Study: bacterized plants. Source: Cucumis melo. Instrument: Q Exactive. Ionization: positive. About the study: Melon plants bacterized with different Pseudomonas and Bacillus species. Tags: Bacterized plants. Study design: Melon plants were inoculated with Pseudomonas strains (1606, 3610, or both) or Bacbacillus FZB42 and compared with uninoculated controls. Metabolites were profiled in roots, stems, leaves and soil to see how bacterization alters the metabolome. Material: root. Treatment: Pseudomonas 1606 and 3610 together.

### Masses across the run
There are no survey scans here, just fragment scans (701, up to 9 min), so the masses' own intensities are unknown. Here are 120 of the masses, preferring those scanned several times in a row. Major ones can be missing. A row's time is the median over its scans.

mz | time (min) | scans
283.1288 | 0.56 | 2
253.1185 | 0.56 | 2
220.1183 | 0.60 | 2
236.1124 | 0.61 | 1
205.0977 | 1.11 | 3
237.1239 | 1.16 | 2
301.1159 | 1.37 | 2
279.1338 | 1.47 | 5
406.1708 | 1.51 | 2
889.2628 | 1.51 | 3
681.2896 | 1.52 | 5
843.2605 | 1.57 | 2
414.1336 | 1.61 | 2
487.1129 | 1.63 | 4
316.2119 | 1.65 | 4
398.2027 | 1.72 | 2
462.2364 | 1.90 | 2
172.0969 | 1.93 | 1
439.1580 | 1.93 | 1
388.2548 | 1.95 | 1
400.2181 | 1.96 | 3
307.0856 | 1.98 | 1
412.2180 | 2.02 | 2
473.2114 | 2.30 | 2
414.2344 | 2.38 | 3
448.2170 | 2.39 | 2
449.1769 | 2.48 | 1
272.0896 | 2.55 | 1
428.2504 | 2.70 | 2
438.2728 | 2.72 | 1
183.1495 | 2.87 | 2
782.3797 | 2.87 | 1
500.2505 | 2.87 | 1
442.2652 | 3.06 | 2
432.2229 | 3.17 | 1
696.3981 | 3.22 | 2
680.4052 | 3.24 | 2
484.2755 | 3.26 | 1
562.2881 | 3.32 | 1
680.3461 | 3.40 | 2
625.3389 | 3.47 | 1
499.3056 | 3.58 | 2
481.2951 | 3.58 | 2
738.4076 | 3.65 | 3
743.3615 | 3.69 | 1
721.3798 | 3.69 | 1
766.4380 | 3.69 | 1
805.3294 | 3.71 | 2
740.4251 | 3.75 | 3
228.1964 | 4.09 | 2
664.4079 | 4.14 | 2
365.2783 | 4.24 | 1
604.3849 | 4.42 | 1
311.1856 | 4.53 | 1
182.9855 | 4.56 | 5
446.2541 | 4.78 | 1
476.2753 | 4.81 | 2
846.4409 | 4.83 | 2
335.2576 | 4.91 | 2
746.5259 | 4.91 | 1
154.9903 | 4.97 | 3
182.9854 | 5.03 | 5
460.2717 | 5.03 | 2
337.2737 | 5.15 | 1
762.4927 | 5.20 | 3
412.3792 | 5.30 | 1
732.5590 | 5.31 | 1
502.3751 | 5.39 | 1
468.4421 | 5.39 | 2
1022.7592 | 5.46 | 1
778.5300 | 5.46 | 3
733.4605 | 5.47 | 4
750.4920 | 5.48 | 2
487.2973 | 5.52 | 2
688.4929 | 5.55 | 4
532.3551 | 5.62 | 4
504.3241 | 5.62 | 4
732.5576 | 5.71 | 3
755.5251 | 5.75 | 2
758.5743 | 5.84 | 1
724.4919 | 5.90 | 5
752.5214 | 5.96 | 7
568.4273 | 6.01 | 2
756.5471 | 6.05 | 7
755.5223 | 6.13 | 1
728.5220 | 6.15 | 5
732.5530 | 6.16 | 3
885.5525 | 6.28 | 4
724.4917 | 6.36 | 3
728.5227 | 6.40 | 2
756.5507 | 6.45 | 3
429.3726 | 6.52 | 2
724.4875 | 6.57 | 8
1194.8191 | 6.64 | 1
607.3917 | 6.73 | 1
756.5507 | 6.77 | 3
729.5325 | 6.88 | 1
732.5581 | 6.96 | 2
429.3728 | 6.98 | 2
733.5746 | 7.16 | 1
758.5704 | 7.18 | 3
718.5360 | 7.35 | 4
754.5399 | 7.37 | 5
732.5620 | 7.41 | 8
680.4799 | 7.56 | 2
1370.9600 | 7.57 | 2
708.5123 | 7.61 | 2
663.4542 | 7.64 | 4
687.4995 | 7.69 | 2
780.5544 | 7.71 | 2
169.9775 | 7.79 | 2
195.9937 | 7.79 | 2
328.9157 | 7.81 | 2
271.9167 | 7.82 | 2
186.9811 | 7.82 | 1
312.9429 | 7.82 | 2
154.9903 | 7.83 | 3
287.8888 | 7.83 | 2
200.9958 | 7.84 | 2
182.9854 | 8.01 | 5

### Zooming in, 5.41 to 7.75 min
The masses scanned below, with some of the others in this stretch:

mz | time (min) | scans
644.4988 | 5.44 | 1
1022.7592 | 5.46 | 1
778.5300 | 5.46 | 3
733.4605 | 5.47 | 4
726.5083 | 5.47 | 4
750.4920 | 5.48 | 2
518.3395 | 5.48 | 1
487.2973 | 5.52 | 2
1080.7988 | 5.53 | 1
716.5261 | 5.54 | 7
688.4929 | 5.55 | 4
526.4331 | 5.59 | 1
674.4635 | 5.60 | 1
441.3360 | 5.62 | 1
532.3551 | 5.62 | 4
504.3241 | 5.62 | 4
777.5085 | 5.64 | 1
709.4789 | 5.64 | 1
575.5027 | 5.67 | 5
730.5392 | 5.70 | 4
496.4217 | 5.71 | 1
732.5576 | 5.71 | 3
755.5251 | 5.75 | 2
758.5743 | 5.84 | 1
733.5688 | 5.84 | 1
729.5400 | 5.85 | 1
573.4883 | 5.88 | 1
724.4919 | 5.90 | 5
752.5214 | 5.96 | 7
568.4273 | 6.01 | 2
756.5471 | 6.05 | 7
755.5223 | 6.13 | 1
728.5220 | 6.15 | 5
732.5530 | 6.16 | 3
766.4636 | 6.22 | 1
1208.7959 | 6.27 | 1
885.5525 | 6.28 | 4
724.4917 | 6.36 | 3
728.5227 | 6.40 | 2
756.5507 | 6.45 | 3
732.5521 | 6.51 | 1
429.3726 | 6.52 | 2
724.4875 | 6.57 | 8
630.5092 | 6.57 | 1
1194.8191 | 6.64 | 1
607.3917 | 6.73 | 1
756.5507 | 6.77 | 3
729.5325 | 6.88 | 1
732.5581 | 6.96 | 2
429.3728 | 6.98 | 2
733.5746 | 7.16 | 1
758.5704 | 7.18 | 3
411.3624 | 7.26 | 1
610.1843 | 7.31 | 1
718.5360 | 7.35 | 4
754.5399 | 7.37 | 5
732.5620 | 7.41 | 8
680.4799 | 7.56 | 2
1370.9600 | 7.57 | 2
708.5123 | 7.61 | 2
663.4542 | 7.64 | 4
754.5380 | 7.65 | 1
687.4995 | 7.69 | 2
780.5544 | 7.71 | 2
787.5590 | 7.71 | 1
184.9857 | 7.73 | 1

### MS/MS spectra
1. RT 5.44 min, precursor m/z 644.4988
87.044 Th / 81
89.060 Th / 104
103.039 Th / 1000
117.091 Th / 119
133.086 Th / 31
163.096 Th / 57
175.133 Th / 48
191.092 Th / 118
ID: Best ion formula, uncertain: C32H70NO11+. This scan alone may not settle the call.
Ranked candidates for C32H66O11 [M+NH4]+:
- CCCCCCCCCCCCOCCOCCOCCOCCOCCOCCOCCOCCOCCOCCO 0.41
- something else 0.59

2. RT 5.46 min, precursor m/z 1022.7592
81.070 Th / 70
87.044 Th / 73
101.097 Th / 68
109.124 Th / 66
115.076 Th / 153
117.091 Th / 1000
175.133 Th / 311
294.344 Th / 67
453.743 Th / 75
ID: Assigned ions: 175.133 C9H19O3+, 117.091 C6H13O2+, 115.076 C6H11O2+. Tentatively CC(O)COC(C)COC(C)COC(C)COC(C)COC(C)COC(C)COC(C)COC(C)COC(C)COC(C)COC(C)COC(C)COC(C)COC(C)COC(C)COC(C)CO (C51H104O18, [M+NH4]+).
Ranked candidates for C51H104O18 [M+NH4]+:
- CC(O)COC(C)COC(C)COC(C)COC(C)COC(C)COC(C)COC(C)COC(C)COC(C)COC(C)COC(C)COC(C)COC(C)COC(C)COC(C)COC(C)CO 0.58
- something else 0.42

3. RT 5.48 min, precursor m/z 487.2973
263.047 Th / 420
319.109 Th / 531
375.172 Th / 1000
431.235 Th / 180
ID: Mass differences fit C4H8 to 431.235. Fragments: 375.172 C21H28O4P+, 319.109 C17H20O4P+, 263.047 C13H12O4P+. Tentatively CC(C)(C)c1cc2c(c(C(C)(C)C)c1)OP(=O)(O)Oc1c(cc(C(C)(C)C)cc1C(C)(C)C)C2 (C29H43O4P, [M+H]+). Class: Organic phosphoric acids and derivatives.
Ranked candidates for C29H43O4P [M+H]+:
- CC(C)(C)c1cc2c(c(C(C)(C)C)c1)OP(=O)(O)Oc1c(cc(C(C)(C)C)cc1C(C)(C)C)C2 0.54
- CC(C)(C)c1ccc2c(C(C)(C)C)c1Cc1c(C(C)(C)C)ccc(c1C(C)(C)C)OP(=O)(O)O2 0.04
- COP1(=O)Oc2c(cc(C(C)(C)C)cc2C(C)(C)C)-c2cc(C(C)(C)C)cc(C(C)(C)C)c2O1 0.04
- CC(C)(C)c1cc2c(c(C(C)(C)C)c1)Cc1c(cc(C(C)(C)C)cc1C(C)(C)C)OP(=O)(O)O2 0.04
- something else 0.34

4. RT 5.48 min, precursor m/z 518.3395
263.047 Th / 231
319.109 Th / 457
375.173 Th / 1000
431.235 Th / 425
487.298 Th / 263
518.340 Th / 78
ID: Mass differences fit CH5N to 487.298. Tentative formulas, best first: C30H49NO4P+, score 0.31.

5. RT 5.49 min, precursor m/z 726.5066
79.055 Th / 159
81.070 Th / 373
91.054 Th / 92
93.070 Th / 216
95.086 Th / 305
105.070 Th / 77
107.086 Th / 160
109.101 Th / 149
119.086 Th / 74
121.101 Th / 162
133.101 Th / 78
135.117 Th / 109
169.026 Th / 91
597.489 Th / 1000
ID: Assigned product ions: 121.101 C9H13+, 107.086 C8H11+, 95.086 C7H11+, 93.070 C7H9+, 81.070 C6H9+, 79.055 C6H7+. [M+NH4]+ of C40H69O8P; a weak lead is CCC=CCC=CCC=CCCCCCCCC(=O)OC(COC(=O)CCCCCCCC=CCC=CCCCCC)COP(=O)(O)OC or something close to it.

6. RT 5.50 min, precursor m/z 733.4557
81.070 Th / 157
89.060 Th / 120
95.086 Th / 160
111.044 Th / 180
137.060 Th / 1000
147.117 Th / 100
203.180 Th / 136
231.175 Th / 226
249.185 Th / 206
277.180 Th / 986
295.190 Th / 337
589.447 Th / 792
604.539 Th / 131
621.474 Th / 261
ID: By mass alone: 147.117 C11H15+, 111.044 C6H7O2+, 95.086 C7H11+, 89.060 C4H9O2+, 81.070 C6H9+. Tentative formulas, best first: C41H65O11+, score 0.16; C40H66N2O8P+, score 0.09.

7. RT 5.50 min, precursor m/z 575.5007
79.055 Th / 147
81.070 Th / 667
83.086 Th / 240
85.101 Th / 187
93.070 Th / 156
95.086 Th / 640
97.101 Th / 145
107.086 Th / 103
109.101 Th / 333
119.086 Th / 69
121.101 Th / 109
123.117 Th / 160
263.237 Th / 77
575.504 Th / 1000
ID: By mass alone: 109.101 C8H13+, 95.086 C7H11+, 85.101 C6H13+, 83.086 C6H11+, 81.070 C6H9+. Tentative formulas, best first: C32H67N2O6+, score 0.29.

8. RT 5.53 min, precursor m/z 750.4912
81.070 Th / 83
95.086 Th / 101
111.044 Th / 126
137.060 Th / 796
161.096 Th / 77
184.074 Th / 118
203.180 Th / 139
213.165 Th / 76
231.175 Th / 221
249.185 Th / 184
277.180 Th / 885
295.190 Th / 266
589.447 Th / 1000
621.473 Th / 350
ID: By mass alone: 111.044 C6H7O2+, 95.086 C7H11+, 81.070 C6H9+. Tentative formulas, best first: C38H73NO11P+, score 0.28.

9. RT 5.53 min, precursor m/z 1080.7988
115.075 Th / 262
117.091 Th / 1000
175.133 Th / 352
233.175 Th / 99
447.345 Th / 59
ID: Assigned product ions: 175.133 C9H19O3+, 117.091 C6H13O2+, 115.075 C6H11O2+. Likely formula C54H110O19 ([M+NH4]+, ion C54H114NO19+). Class: Organooxygen compounds.
Ranked candidates for C54H110O19 [M+NH4]+:
- CC(O)COC(C)COC(C)COC(C)COC(C)COC(C)COC(C)COC(C)COC(C)COC(C)COC(C)COC(C)COC(C)COC(C)COC(C)COC(C)COC(C)COC(C)CO 0.46
- something else 0.54

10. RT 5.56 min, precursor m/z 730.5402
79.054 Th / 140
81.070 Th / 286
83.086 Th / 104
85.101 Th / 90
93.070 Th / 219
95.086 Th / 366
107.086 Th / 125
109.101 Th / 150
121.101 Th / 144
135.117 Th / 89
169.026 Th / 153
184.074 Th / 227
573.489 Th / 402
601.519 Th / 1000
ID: Assigned ions: 601.519 C39H69O4+, 573.489 C37H65O4+. Likely formula C40H76NO8P ([M+H]+, ion C40H77NO8P+). Class: Glycerophospholipids.
Ranked candidates for C40H73O8P [M+NH4]+:
- CCC=CCC=CCC=CCCCCCCCC(=O)OC(COC(=O)CCCCCCCCCCCCCCCCC)COP(=O)(O)OC 0.19
- something else 0.81

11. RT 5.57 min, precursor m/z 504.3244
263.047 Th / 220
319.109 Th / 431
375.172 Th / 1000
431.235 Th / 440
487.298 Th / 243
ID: Mass differences fit NH3 to 487.298. Fragments: 487.298 C29H44O4P+, 431.235 C25H36O4P+, 375.172 C21H28O4P+, 319.109 C17H20O4P+. Tentatively CC(C)(C)c1cc2c(c(C(C)(C)C)c1)OP(=O)(O)Oc1c(cc(C(C)(C)C)cc1C(C)(C)C)C2 (C29H43O4P, [M+NH4]+).
Ranked candidates for C29H43O4P [M+NH4]+:
- CC(C)(C)c1cc2c(c(C(C)(C)C)c1)OP(=O)(O)Oc1c(cc(C(C)(C)C)cc1C(C)(C)C)C2 0.63
- something else 0.37

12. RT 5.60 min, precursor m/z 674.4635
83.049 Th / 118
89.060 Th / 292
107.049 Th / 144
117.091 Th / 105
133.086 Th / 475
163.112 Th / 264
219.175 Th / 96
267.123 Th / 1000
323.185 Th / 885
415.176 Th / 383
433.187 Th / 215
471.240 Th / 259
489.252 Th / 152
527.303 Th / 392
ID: Peaks explained: 433.187 C23H29O8+, 323.185 C18H27O5+, 267.123 C14H19O5+, 163.112 C11H15O+, 107.049 C7H7O+, 83.049 C5H7O+. Tentatively CC(C)(C)c1cc(CCC(=O)OCC(CO)(CO)COC(=O)CCc2cc(C(C)(C)C)c(O)c(C(C)(C)C)c2)cc(C(C)(C)C)c1O (C39H60O8, [M+NH4]+).
Ranked candidates for C39H60O8 [M+NH4]+:
- CC(C)(C)c1cc(CCC(=O)OCC(CO)(CO)COC(=O)CCc2cc(C(C)(C)C)c(O)c(C(C)(C)C)c2)cc(C(C)(C)C)c1O 0.56
- something else 0.44

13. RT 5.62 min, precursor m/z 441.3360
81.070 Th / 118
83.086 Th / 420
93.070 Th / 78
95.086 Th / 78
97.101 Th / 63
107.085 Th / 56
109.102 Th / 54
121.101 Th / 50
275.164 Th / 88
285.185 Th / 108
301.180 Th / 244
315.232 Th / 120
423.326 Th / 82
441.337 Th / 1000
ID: Mass differences fit H2O to 423.326. Composition C29H45O3+; not identified further. This scan alone may not settle the call.

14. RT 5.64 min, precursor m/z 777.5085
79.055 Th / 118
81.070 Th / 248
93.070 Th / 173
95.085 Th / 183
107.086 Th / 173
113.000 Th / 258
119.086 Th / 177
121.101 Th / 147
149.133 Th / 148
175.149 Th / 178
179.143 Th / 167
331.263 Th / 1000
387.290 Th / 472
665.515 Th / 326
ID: By mass alone: 119.086 C9H11+, 107.086 C8H11+, 95.085 C7H11+, 93.070 C7H9+, 81.070 C6H9+.

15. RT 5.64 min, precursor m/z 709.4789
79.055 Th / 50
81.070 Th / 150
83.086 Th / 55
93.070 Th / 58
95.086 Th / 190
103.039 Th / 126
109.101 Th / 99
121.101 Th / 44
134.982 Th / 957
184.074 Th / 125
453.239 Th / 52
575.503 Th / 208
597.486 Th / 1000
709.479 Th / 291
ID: Fragments: 134.982 CH5NaO4P+, 95.086 C7H11+. Likely formula C38H71O8P ([M+Na]+, ion C38H71NaO8P+). Class: Glycerophospholipids.

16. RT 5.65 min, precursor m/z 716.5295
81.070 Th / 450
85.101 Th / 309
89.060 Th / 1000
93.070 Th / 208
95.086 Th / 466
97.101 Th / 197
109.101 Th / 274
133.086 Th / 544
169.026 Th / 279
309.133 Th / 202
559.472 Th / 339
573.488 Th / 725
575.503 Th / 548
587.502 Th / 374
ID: By mass alone: 133.086 C6H13O3+, 95.086 C7H11+, 89.060 C4H9O2+, 85.101 C6H13+, 81.070 C6H9+. Commonly read as 133.086 (polyethylene glycol unit), 89.060 (polyethylene glycol unit), though other structures fit. Tentative formulas, best first: C39H74NO10+, score 0.29.

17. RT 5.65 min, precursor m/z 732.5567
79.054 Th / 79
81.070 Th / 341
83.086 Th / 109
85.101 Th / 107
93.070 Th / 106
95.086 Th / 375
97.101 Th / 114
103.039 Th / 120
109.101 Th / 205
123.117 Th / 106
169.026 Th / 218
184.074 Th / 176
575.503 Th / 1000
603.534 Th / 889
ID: Assigned ions: 603.534 C39H71O4+, 575.503 C37H67O4+, 95.086 C7H11+, 81.070 C6H9+. Likely formula C40H75O8P ([M+NH4]+, ion C40H79NO8P+). Class: Glycerophospholipids.

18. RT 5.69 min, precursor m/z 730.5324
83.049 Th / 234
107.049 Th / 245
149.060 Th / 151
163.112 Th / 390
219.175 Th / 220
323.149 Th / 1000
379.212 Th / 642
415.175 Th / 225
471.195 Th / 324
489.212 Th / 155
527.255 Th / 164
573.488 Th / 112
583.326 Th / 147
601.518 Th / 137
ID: By mass alone: 163.112 C11H15O+, 107.049 C7H7O+, 83.049 C5H7O+. Tentative formulas, best first: C40H78NO6P2+, score 0.08.

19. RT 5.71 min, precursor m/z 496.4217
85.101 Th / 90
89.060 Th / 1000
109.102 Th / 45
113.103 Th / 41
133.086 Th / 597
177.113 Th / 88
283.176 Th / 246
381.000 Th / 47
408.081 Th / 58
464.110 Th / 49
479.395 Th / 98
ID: Assigned product ions: 479.395 C26H55O7+, 283.176 C12H27O7+. Likely formula C26H54O7 ([M+NH4]+, ion C26H58NO7+).

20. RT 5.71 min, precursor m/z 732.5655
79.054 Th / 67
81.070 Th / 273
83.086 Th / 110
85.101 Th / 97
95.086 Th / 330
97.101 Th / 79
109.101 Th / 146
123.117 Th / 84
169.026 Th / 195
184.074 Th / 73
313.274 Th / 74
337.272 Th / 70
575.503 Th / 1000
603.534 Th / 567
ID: By mass alone: 109.101 C8H13+, 95.086 C7H11+, 85.101 C6H13+, 83.086 C6H11+, 81.070 C6H9+.

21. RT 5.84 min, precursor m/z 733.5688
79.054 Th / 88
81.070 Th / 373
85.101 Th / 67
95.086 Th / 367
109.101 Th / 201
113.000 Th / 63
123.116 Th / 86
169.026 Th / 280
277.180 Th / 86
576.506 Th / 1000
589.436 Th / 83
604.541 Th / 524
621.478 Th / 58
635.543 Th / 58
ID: By mass alone: 123.116 C9H15+, 109.101 C8H13+, 95.086 C7H11+, 81.070 C6H9+, 79.054 C6H7+.

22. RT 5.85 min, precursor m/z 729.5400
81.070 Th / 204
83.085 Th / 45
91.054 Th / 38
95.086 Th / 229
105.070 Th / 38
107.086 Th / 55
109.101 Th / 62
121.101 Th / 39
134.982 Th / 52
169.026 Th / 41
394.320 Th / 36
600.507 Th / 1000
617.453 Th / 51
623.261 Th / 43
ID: By mass alone: 109.101 C8H13+, 107.086 C8H11+, 95.086 C7H11+, 81.070 C6H9+.

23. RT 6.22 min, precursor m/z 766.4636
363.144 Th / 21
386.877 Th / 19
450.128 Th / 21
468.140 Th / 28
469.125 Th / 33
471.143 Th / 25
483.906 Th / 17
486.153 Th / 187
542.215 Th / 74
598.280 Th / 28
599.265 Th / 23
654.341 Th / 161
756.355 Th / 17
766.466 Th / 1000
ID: Peaks explained: 654.341 C36H44N7O5+, 486.153 C24H20N7O5+. Likely Iscotrizinol, CCCCC(CC)COC(=O)c1ccc(Nc2nc(Nc3ccc(C(=O)NC(C)(C)C)cc3)nc(Nc3ccc(C(=O)OCC(CC)CCCC)cc3)n2)cc1 (C44H59N7O5, [M+H]+). Class: Benzene and substituted derivatives.
Ranked candidates for C44H59N7O5 [M+H]+:
- Iscotrizinol, CCCCC(CC)COC(=O)c1ccc(Nc2nc(Nc3ccc(C(=O)NC(C)(C)C)cc3)nc(Nc3ccc(C(=O)OCC(CC)CCCC)cc3)n2)cc1 0.83
- something else 0.17

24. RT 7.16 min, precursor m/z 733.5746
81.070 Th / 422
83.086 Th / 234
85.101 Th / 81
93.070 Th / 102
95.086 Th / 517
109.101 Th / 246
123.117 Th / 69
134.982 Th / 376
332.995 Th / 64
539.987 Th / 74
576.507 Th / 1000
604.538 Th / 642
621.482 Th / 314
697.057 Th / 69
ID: By mass alone: 109.101 C8H13+, 95.086 C7H11+, 93.070 C7H9+, 83.086 C6H11+, 81.070 C6H9+.

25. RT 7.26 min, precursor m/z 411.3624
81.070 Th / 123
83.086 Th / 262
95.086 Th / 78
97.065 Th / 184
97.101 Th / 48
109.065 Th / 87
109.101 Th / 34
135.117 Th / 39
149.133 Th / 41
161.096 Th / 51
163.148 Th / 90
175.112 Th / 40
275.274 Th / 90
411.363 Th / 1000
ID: Likely formula C29H46O ([M+H]+, ion C29H47O+). Class: Steroids and steroid derivatives.
Ranked candidates for C29H46O [M+H]+:
- Stigmasta-4,6-dien-3-one, CCC(CCC(C)C1CCC2C3C=CC4=CC(=O)CCC4(C)C3CCC12C)C(C)C 0.40
- Stigmasta-3,5-dien-7-one, CCC(CCC(C)C1CCC2C3C(=O)C=C4C=CCCC4(C)C3CCC12C)C(C)C 0.06
- CCC(CCC(C)C1CCC2C3CC(=O)C4=CC=CCC4(C)C3CCC12C)C(C)C 0.04
- something else 0.50

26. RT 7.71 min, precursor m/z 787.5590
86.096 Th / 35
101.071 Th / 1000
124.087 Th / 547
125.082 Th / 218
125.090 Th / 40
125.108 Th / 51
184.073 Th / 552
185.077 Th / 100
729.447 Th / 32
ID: By mass alone: 125.108 C7H13N2+, 125.082 C5H9N4+, 124.087 C6H10N3+, 101.071 C4H9N2O+.

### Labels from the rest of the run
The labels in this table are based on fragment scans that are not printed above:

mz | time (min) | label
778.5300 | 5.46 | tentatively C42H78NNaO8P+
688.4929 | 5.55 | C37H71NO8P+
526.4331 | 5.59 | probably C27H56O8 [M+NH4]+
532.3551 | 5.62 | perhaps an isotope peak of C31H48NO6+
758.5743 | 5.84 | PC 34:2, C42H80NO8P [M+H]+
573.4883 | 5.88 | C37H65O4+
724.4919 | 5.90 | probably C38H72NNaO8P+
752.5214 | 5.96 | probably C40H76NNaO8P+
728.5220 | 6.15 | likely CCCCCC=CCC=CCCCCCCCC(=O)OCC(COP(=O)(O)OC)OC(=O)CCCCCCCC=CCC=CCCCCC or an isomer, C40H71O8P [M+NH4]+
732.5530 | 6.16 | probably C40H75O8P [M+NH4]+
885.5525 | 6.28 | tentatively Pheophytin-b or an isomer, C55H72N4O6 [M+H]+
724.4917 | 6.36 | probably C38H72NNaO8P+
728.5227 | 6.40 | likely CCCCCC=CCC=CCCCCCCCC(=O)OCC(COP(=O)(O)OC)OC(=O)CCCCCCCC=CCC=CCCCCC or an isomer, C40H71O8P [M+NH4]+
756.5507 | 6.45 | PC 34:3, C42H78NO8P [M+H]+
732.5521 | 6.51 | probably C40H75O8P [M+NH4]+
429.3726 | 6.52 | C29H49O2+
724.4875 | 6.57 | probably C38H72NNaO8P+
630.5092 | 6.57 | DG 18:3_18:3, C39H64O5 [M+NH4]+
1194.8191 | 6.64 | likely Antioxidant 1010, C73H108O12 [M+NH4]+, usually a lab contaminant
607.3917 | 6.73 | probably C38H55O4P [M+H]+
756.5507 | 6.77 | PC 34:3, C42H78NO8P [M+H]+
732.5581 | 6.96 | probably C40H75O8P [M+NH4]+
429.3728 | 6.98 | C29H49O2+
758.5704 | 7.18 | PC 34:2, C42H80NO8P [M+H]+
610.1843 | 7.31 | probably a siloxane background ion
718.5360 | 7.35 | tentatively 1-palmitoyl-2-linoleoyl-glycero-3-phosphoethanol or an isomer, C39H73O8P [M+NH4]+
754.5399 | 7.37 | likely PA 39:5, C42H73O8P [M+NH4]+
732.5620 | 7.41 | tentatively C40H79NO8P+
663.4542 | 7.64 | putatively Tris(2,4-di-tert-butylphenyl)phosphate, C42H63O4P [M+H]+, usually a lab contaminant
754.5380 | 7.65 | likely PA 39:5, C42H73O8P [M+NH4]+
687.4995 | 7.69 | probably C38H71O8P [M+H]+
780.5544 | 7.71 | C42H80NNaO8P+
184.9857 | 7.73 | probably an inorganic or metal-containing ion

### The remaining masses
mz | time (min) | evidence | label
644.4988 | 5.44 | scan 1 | tentatively C32H70NO11+
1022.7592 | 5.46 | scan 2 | tentatively CC(O)COC(C)COC(C)COC(C)COC(C)COC(C)COC(C)COC(C)COC(C)COC(C)COC(C)COC(C)COC(C)COC(C)COC(C)COC(C)COC(C)CO, C51H104O18 [M+NH4]+, usually a lab contaminant
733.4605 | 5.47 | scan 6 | unknown
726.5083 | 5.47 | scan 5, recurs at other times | tentatively CCC=CCC=CCC=CCCCCCCCC(=O)OC(COC(=O)CCCCCCCC=CCC=CCCCCC)COP(=O)(O)OC or an isomer, C40H69O8P [M+NH4]+ (perhaps background, or a peak's tail)
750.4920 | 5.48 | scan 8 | unknown
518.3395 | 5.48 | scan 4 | unknown
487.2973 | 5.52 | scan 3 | tentatively CC(C)(C)c1cc2c(c(C(C)(C)C)c1)OP(=O)(O)Oc1c(cc(C(C)(C)C)cc1C(C)(C)C)C2, C29H43O4P [M+H]+, usually a lab contaminant
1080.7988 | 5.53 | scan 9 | probably C54H110O19 [M+NH4]+
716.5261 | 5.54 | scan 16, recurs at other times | unknown (perhaps background, or a peak's tail)
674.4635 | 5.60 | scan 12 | tentatively CC(C)(C)c1cc(CCC(=O)OCC(CO)(CO)COC(=O)CCc2cc(C(C)(C)C)c(O)c(C(C)(C)C)c2)cc(C(C)(C)C)c1O, C39H60O8 [M+NH4]+, usually a lab contaminant
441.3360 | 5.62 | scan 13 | probably C29H45O3+
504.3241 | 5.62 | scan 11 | tentatively CC(C)(C)c1cc2c(c(C(C)(C)C)c1)OP(=O)(O)Oc1c(cc(C(C)(C)C)cc1C(C)(C)C)C2, C29H43O4P [M+NH4]+, usually a lab contaminant
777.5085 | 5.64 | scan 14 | unknown
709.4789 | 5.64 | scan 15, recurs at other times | probably C38H71O8P [M+Na]+ (perhaps background, or a peak's tail)
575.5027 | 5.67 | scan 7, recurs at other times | unknown (perhaps background, or a peak's tail)
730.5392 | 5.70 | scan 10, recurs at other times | probably C40H76NO8P [M+H]+ (perhaps background, or a peak's tail)
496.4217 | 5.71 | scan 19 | probably C26H54O7 [M+NH4]+
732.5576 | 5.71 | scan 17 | probably C40H75O8P [M+NH4]+
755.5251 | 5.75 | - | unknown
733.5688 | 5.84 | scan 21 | unknown
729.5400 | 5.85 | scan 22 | unknown
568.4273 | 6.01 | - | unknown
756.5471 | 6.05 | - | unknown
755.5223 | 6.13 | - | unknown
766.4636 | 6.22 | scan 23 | likely Iscotrizinol, C44H59N7O5 [M+H]+, usually a lab contaminant
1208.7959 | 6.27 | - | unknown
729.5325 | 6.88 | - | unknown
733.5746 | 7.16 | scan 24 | unknown
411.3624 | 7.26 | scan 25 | probably C29H46O [M+H]+
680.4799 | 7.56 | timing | probably [M+NH4]+ of the molecule that gives 663.4542 (putatively Tris(2,4-di-tert-butylphenyl)phosphate), usually a lab contaminant
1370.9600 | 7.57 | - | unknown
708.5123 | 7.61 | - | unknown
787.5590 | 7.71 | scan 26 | unknown

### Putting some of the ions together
- At 7.64 min, 2 masses probably come from one molecule, putatively Tris(2,4-di-tert-butylphenyl)phosphate (C42H63O4P), usually a lab contaminant: 663.4542 [M+H]+ and 680.4799 [M+NH4]+.